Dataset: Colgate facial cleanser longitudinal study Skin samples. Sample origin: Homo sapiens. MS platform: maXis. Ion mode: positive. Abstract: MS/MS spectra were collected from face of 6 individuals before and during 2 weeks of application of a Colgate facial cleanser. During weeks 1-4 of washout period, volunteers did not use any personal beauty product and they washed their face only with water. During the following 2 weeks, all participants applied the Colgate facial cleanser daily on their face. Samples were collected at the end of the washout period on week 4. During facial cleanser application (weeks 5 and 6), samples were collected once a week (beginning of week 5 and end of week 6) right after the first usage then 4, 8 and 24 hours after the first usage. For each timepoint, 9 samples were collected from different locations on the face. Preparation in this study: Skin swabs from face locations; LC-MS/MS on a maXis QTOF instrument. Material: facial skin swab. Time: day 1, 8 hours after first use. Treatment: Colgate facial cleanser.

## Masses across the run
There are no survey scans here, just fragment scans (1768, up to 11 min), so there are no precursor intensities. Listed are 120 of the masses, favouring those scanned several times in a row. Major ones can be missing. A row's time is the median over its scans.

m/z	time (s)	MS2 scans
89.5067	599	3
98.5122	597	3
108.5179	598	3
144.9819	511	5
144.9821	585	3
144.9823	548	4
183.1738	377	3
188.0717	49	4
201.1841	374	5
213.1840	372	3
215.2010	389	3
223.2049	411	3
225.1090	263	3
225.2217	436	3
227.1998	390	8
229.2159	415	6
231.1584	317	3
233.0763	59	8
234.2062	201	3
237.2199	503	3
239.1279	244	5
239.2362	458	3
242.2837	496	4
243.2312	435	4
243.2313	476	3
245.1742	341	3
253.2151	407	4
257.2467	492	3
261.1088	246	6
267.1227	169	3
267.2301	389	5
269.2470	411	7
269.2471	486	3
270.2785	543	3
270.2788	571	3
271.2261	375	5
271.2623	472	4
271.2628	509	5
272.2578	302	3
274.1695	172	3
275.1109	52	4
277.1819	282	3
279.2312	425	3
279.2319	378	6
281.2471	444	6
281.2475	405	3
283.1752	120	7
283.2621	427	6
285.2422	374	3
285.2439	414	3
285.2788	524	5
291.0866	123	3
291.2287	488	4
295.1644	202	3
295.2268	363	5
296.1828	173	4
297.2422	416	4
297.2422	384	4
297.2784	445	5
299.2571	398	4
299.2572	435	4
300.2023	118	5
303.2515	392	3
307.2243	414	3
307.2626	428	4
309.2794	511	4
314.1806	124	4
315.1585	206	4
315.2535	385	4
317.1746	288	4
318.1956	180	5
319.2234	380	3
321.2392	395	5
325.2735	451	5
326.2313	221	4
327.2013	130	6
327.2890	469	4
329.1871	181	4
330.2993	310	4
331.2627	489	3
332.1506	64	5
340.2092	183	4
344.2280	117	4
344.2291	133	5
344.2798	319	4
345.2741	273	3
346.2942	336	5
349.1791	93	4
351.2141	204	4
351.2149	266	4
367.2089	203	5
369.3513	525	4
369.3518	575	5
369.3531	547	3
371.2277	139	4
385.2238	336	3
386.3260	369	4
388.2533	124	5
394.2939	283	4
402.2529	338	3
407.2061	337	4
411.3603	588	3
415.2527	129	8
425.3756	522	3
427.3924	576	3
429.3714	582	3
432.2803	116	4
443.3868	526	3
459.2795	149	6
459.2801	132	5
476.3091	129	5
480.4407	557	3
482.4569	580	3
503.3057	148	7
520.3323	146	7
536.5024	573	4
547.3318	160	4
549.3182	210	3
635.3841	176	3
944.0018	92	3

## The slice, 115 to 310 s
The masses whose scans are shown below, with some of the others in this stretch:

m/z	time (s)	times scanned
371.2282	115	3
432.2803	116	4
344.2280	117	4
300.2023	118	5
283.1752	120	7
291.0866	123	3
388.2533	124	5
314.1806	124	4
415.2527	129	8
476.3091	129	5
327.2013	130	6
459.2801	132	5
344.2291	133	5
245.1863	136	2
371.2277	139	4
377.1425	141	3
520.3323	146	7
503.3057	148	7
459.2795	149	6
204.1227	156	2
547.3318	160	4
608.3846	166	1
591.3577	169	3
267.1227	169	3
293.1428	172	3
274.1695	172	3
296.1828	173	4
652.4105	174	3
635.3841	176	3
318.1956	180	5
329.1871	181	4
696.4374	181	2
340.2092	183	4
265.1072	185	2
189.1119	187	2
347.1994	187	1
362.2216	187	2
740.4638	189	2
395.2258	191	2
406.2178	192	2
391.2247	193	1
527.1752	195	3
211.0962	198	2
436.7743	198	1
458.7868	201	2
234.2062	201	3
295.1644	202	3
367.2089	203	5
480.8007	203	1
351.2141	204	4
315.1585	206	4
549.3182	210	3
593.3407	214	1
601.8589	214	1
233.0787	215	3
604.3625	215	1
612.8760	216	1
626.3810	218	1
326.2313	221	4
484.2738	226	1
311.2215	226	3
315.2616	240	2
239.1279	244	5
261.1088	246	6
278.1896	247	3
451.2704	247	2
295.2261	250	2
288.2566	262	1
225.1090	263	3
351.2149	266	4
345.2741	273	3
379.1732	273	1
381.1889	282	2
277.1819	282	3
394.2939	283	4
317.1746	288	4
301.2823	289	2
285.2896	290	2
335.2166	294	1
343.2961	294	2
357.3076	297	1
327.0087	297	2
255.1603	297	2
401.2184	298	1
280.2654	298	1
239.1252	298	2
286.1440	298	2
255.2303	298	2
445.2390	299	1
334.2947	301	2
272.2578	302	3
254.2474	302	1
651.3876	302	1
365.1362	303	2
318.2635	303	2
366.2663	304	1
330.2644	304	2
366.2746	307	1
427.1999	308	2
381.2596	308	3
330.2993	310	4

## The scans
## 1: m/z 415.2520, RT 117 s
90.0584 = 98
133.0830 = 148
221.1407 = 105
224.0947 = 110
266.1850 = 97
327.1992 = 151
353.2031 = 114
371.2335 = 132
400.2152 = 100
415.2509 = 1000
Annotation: Tentative composition C18H39O10+. A better scan would help confirm this.

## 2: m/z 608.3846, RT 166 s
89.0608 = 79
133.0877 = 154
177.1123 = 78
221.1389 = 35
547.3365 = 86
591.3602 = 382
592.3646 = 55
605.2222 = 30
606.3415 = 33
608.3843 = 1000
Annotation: Assigned ions: 591.3602 C26H55O14+, 177.1123 C8H17O4+, 89.0608 C4H9O2+. Composition C26H58NO14+; not identified further. Confidence 1.00. Class: Organooxygen compounds.

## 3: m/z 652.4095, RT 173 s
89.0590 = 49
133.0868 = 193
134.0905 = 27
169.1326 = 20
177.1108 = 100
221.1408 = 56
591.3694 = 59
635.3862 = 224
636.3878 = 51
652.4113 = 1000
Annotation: Composition C28H62NO15+; not identified further. Confidence 0.99. Class: Organooxygen compounds.

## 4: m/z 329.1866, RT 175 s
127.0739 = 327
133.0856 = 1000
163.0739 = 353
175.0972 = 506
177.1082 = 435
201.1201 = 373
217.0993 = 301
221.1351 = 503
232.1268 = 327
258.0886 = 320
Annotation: Tentative composition C19H25N2O3+. A better scan would help confirm this. Some main peaks are unassigned, so the spectrum may be mixed.

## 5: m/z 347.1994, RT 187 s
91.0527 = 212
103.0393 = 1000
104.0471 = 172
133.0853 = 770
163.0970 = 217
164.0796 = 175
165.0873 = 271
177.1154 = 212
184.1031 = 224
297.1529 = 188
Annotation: Small ions: 103.0393 C4H7O3+. Tentative formulas, best first: C16H31N2O4S+, score 0.12.

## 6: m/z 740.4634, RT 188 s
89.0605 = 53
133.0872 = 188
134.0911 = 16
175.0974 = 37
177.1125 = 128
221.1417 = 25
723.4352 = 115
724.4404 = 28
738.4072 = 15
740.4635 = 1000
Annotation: Fragments: 723.4352 C32H67O17+, 177.1125 C8H17O4+, 175.0974 C8H15O4+, 89.0605 C4H9O2+. Composition C32H70NO17+; not identified further. Confidence 0.99. Class: Organooxygen compounds.

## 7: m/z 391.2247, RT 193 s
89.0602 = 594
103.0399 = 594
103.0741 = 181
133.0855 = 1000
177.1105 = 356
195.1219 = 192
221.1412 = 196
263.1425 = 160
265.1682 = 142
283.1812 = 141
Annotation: Small ions: 89.0602 C4H9O2+. Possible markers: 89.0602 (polyethylene glycol unit).

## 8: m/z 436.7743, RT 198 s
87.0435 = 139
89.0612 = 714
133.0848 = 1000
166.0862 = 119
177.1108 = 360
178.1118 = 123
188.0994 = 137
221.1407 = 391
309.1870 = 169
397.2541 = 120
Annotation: Small ions: 87.0435 C4H7O2+.

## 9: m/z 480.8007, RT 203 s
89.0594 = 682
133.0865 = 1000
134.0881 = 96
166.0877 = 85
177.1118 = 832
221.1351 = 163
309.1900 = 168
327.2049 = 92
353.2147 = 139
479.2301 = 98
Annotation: Small ions: 89.0594 C4H9O2+. Possible markers: 89.0594 (polyethylene glycol unit).

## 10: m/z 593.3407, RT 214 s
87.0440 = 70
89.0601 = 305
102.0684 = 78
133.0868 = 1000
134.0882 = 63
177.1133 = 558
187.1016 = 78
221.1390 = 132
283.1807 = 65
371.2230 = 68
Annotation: Small ions: 89.0601 C4H9O2+, 87.0440 C4H7O2+. Possible markers: 89.0601 (polyethylene glycol unit).

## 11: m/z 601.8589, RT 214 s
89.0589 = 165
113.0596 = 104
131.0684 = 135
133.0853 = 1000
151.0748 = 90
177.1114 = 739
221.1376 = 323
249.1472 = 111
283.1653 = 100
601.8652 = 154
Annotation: Small ions: 89.0589 C4H9O2+. Possible markers: 89.0589 (polyethylene glycol unit).

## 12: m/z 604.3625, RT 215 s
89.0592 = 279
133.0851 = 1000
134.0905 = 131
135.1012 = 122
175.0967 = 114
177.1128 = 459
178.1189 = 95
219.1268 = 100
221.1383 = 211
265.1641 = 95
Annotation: Small ions: 135.1012 C6H15O3+, 89.0592 C4H9O2+. Possible markers: 89.0592 (polyethylene glycol unit).

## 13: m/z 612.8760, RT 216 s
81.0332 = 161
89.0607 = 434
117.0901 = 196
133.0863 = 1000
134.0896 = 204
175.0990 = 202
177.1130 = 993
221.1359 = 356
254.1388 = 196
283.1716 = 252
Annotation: Small ions: 89.0607 C4H9O2+. Possible markers: 89.0607 (polyethylene glycol unit).

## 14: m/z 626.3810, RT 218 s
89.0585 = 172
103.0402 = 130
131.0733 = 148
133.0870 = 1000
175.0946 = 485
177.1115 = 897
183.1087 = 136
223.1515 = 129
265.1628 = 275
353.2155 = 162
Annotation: Small ions: 89.0585 C4H9O2+. Possible markers: 89.0585 (polyethylene glycol unit).

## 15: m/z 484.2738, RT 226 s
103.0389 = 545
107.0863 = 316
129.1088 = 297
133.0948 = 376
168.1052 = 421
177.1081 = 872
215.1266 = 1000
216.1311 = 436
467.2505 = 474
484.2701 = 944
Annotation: Small ions: 107.0863 C8H11+, 103.0389 C4H7O3+.

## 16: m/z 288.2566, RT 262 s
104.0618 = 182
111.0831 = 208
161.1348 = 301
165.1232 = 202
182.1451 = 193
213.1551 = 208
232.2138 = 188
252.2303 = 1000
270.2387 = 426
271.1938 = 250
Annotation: Unassigned.

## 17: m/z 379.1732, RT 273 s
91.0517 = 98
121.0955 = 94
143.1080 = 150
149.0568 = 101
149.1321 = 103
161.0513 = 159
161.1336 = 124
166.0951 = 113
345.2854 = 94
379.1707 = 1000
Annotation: Small ions: 149.1321 C11H17+.

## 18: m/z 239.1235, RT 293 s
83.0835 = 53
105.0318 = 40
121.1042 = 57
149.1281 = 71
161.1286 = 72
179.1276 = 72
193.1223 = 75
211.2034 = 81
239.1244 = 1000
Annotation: Tentative composition C11H20NaO4+. A better scan would help confirm this.

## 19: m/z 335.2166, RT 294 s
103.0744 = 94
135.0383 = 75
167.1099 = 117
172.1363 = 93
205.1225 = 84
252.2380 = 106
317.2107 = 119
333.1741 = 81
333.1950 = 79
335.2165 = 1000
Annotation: Tentative composition C18H32NaO4+. A better scan would help confirm this.

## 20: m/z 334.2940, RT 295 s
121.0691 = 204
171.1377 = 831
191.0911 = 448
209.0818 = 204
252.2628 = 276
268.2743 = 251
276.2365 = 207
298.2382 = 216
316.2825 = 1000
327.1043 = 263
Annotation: Losses from the precursor: H2O to 316.2825.

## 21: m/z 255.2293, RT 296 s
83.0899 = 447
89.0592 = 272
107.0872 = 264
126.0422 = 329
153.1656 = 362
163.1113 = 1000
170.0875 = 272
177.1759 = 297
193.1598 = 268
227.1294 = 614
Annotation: Tentative composition C16H31O2+. A better scan would help confirm this. Some main peaks are unassigned, so the spectrum may be mixed.

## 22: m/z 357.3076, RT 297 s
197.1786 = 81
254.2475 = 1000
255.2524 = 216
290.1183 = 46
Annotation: Tentative composition C20H41N2O3+. A better scan would help confirm this. Confidence 0.82.
Chance of each structure for C20H40N2O3 [M+H]+:
0.13 carboxymethyl-dimethyl-[3-(tridecanoylamino)propyl]azanium, CCCCCCCCCCCCC(=O)NCCC[N+](C)(C)CC(=O)[O-]
0.04 CCCCCCCCCCCCCC(=O)NCC[N+](C)(C)CC(=O)[O-] (in silico)
0.83 none of these

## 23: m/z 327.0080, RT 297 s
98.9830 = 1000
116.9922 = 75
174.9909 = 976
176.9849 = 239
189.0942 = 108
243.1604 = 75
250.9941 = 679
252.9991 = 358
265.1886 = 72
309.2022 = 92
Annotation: Tentatively Tris(1-chloro-2-propyl)phosphate, CC(CCl)OP(=O)(OC(C)CCl)OC(C)CCl (C9H18Cl3O4P, [M+H]+). Confidence 0.52. Class: Organic phosphoric acids and derivatives.
Chance of each structure for C9H18Cl3O4P [M+H]+:
0.52 Tris(1-chloro-2-propyl)phosphate, CC(CCl)OP(=O)(OC(C)CCl)OC(C)CCl
0.06 Tris(2-chloropropyl) phosphate, CC(Cl)COP(=O)(OCC(C)Cl)OCC(C)Cl
0.04 Tris(3-chloropropyl) phosphate, O=P(OCCCCl)(OCCCCl)OCCCCl
0.03 1-chloropropan-2-yl bis(3-chloropropyl) phosphate, CC(CCl)OP(=O)(OCCCCl)OCCCCl
0.35 none of these

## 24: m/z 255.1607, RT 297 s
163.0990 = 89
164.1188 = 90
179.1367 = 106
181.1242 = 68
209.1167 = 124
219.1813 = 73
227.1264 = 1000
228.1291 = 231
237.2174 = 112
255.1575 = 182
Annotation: Tentative composition C14H23O4+. A better scan would help confirm this. Confidence 0.78.
Chance of each structure for C14H22O4 [M+H]+:
0.04 ethyl 2-hydroxy-4-oxo-6-pentylcyclohex-2-ene-1-carboxylate, CCCCCC1CC(=O)C=C(O)C1C(=O)OCC
0.03 CCOC(=O)CC1(C)CCC2C1C(=O)OC2(C)C
0.03 CCCC12CCC(O1)C(C)(C(=O)OCC)C(=O)C2
0.90 none of these

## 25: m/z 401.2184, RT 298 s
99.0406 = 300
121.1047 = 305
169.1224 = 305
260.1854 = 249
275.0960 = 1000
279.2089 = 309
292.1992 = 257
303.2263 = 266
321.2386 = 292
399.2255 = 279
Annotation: No annotation.

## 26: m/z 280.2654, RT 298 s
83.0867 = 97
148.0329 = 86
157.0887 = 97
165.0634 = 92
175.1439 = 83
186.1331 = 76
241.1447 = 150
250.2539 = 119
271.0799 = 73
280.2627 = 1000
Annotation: Losses from the precursor: CH2O to 250.2539. Tentative composition C18H34NO+. A better scan would help confirm this.

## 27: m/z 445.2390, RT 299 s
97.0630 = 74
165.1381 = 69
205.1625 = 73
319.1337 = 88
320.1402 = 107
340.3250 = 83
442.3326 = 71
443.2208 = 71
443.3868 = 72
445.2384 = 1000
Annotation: Composition C20H38NaO9+; not identified further. A better scan would help confirm this.

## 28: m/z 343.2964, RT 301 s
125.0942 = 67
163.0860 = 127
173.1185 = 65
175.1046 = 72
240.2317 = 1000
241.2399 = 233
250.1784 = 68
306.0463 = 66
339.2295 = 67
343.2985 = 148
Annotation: Tentative composition C19H39N2O3+. Confidence 0.90. Class: Carboxylic acids and derivatives.

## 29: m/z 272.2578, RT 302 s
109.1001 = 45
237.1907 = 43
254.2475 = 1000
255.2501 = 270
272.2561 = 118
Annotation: Losses from the precursor: H2O to 254.2475. Ion C16H34NO2+, likely [M+H]+ of C16H33NO2; structure open. A better scan would help confirm this. Confidence 0.92.

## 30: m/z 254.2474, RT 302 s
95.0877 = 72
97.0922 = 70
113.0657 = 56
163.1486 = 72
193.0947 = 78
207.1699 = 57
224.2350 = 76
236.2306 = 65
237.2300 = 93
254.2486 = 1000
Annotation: Tentative composition C16H32NO+.

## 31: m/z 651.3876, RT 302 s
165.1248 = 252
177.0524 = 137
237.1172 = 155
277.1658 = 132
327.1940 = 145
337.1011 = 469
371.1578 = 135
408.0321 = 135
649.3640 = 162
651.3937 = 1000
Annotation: Tentative composition C30H60NaO13+. Another ion of the same compound would help confirm this.

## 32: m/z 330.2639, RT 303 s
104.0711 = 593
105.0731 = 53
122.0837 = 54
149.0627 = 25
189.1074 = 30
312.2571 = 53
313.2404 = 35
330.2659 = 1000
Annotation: Ion C18H36NO4+, likely [M+H]+ of C18H35NO4; structure open. Confidence 0.92. Class: Carboxylic acids and derivatives.

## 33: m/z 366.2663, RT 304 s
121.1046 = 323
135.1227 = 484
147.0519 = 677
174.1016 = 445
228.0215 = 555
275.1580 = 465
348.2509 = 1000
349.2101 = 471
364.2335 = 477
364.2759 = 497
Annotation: Tentative composition C21H36NO4+. A better scan would help confirm this.

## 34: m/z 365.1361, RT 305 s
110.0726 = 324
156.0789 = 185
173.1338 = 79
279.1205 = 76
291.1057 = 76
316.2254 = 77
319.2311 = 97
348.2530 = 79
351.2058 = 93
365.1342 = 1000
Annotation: Tentative composition C20H22NaO5+. Another ion of the same compound would help confirm this.

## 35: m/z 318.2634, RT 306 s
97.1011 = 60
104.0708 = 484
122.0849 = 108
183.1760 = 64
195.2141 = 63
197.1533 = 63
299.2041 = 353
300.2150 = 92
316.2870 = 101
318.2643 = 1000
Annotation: Tentative composition C17H36NO4+.

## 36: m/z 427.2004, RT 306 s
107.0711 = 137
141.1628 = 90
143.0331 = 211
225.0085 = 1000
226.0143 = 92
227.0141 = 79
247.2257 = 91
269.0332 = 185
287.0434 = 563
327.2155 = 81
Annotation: Peaks explained: 287.0434 C8H15O9S+, 269.0332 C8H13O8S+, 143.0331 C6H7O4+, 107.0711 C4H11O3+. Ion C18H35O9S+, likely [M+H]+ of C18H34O9S; structure open. Confidence 0.93. Class: Fatty Acyls.
Chance of each structure for C18H34O9S [M+H]+:
0.09 CCCCCCCCCCOCCOCCOC(=O)CC(C(=O)O)S(=O)(=O)O (in silico)
0.09 CCCCCCCCCCOCCOCCOC(=O)C(CC(=O)O)S(=O)(=O)O (in silico)
0.82 none of these

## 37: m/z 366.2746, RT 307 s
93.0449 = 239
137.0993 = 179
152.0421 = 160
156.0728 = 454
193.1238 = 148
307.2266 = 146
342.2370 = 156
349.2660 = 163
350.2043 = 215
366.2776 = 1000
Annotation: Tentative composition C20H36N3O3+. A better scan would help confirm this.

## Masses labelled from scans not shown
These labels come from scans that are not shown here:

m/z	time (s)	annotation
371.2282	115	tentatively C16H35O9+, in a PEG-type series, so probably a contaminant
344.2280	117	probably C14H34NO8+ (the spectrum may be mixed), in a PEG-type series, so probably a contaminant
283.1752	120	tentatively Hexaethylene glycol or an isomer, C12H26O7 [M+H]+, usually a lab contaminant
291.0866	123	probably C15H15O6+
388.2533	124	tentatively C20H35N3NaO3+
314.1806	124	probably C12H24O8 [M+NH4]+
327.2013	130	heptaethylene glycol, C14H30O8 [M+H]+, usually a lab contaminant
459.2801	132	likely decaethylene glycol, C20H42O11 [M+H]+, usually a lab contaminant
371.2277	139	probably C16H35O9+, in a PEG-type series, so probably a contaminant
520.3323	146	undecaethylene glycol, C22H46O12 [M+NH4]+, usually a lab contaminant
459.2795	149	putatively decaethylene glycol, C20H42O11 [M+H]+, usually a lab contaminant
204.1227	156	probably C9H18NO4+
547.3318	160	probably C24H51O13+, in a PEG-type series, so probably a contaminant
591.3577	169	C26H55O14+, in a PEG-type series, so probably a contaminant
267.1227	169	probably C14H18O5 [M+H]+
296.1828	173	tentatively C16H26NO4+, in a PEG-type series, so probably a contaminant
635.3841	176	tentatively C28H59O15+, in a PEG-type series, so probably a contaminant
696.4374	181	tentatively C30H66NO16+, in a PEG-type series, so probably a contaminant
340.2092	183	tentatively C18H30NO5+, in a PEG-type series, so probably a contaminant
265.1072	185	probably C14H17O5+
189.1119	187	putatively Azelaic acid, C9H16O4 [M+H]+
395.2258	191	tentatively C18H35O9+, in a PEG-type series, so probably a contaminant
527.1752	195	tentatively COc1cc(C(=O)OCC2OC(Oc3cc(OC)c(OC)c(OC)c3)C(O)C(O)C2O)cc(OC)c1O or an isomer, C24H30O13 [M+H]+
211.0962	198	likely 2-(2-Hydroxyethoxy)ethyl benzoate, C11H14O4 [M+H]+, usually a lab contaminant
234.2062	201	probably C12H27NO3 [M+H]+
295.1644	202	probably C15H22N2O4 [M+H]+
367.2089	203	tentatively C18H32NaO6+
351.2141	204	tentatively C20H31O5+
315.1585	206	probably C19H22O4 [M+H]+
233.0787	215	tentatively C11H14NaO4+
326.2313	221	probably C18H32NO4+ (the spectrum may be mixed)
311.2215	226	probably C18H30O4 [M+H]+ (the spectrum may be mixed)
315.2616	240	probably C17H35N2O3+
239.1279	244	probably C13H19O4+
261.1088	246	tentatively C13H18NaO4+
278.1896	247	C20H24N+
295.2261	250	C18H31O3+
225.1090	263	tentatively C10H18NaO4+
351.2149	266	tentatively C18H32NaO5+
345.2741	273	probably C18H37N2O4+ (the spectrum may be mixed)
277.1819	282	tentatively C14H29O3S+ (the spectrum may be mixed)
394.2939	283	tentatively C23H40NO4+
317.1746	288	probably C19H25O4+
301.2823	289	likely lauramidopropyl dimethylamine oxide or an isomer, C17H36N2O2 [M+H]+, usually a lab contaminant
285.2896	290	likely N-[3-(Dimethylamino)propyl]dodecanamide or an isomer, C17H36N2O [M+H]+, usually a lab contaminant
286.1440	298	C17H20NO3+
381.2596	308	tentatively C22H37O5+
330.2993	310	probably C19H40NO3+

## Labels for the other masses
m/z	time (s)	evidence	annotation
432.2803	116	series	likely an ethoxylated polymer, in a series with steps of C2H4O
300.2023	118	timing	probably [M+NH4]+ of the molecule that gives 283.1752 (tentatively Hexaethylene glycol or an isomer), usually a lab contaminant
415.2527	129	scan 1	tentatively C18H39O10+, in a PEG-type series, so probably a contaminant
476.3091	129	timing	probably [M+NH4]+ of the molecule that gives 459.2801 (likely decaethylene glycol), usually a lab contaminant
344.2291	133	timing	probably [M+NH4]+ of the molecule that gives 327.2013 (heptaethylene glycol), usually a lab contaminant
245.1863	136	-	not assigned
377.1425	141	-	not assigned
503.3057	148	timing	probably [M+H]+ of the molecule that gives 520.3323 (undecaethylene glycol), usually a lab contaminant
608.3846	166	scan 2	C26H58NO14+, in a PEG-type series, so probably a contaminant
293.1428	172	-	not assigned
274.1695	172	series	likely an ethoxylated polymer, in a series with steps of C2H4O
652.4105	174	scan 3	C28H62NO15+, in a PEG-type series, so probably a contaminant
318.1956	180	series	likely an ethoxylated polymer, in a series with steps of C2H4O
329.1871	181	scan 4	tentatively C19H25N2O3+ (the spectrum may be mixed)
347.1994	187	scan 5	not assigned
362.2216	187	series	likely an ethoxylated polymer, in a series with steps of C2H4O
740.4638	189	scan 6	C32H70NO17+, in a PEG-type series, so probably a contaminant
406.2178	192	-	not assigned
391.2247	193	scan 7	not assigned
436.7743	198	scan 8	not assigned
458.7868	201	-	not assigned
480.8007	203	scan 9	not assigned
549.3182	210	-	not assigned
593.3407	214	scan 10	not assigned
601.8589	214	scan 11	not assigned
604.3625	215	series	likely an ethoxylated polymer, in a series with steps of C2H4O
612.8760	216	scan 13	not assigned
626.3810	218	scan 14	not assigned
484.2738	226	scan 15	not assigned
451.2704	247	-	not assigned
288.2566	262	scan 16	not assigned
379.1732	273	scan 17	not assigned
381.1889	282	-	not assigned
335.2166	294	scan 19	tentatively C18H32NaO4+
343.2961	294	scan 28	tentatively C19H39N2O3+
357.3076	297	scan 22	tentatively C20H41N2O3+
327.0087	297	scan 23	tentatively Tris(1-chloro-2-propyl)phosphate, C9H18Cl3O4P [M+H]+, usually a lab contaminant
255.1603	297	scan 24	tentatively C14H23O4+
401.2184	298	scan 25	not assigned
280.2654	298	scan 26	tentatively C18H34NO+
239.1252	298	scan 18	tentatively C11H20NaO4+
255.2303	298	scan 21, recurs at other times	tentatively C16H31O2+ (the spectrum may be mixed) (perhaps background, or a peak's tail)
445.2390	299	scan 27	probably C20H38NaO9+
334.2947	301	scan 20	not assigned
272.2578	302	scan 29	probably C16H33NO2 [M+H]+
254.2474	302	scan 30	tentatively C16H32NO+
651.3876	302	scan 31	tentatively C30H60NaO13+
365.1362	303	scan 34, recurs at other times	tentatively C20H22NaO5+ (perhaps background, or a peak's tail)
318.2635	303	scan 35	tentatively C17H36NO4+
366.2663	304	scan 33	tentatively C21H36NO4+
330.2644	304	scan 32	probably C18H35NO4 [M+H]+
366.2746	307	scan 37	tentatively C20H36N3O3+
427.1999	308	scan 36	probably C18H34O9S [M+H]+, in a PEG-type series, so probably a contaminant

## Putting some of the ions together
- At 120 s, 2 masses probably come from one molecule, tentatively Hexaethylene glycol or an isomer (C12H26O7), usually a lab contaminant: 283.1752 [M+H]+ and 300.2023 [M+NH4]+.
- At 130 s, 2 masses probably come from one molecule, heptaethylene glycol (C14H30O8), usually a lab contaminant: 327.2013 [M+H]+ and 344.2291 [M+NH4]+.
- At 132 s, 2 masses probably come from one molecule, likely decaethylene glycol (C20H42O11), usually a lab contaminant: 459.2801 [M+H]+ and 476.3091 [M+NH4]+.
- At 146 s, 2 masses probably come from one molecule, undecaethylene glycol (C22H46O12), usually a lab contaminant: 520.3323 [M+NH4]+ and 503.3057 [M+H]+.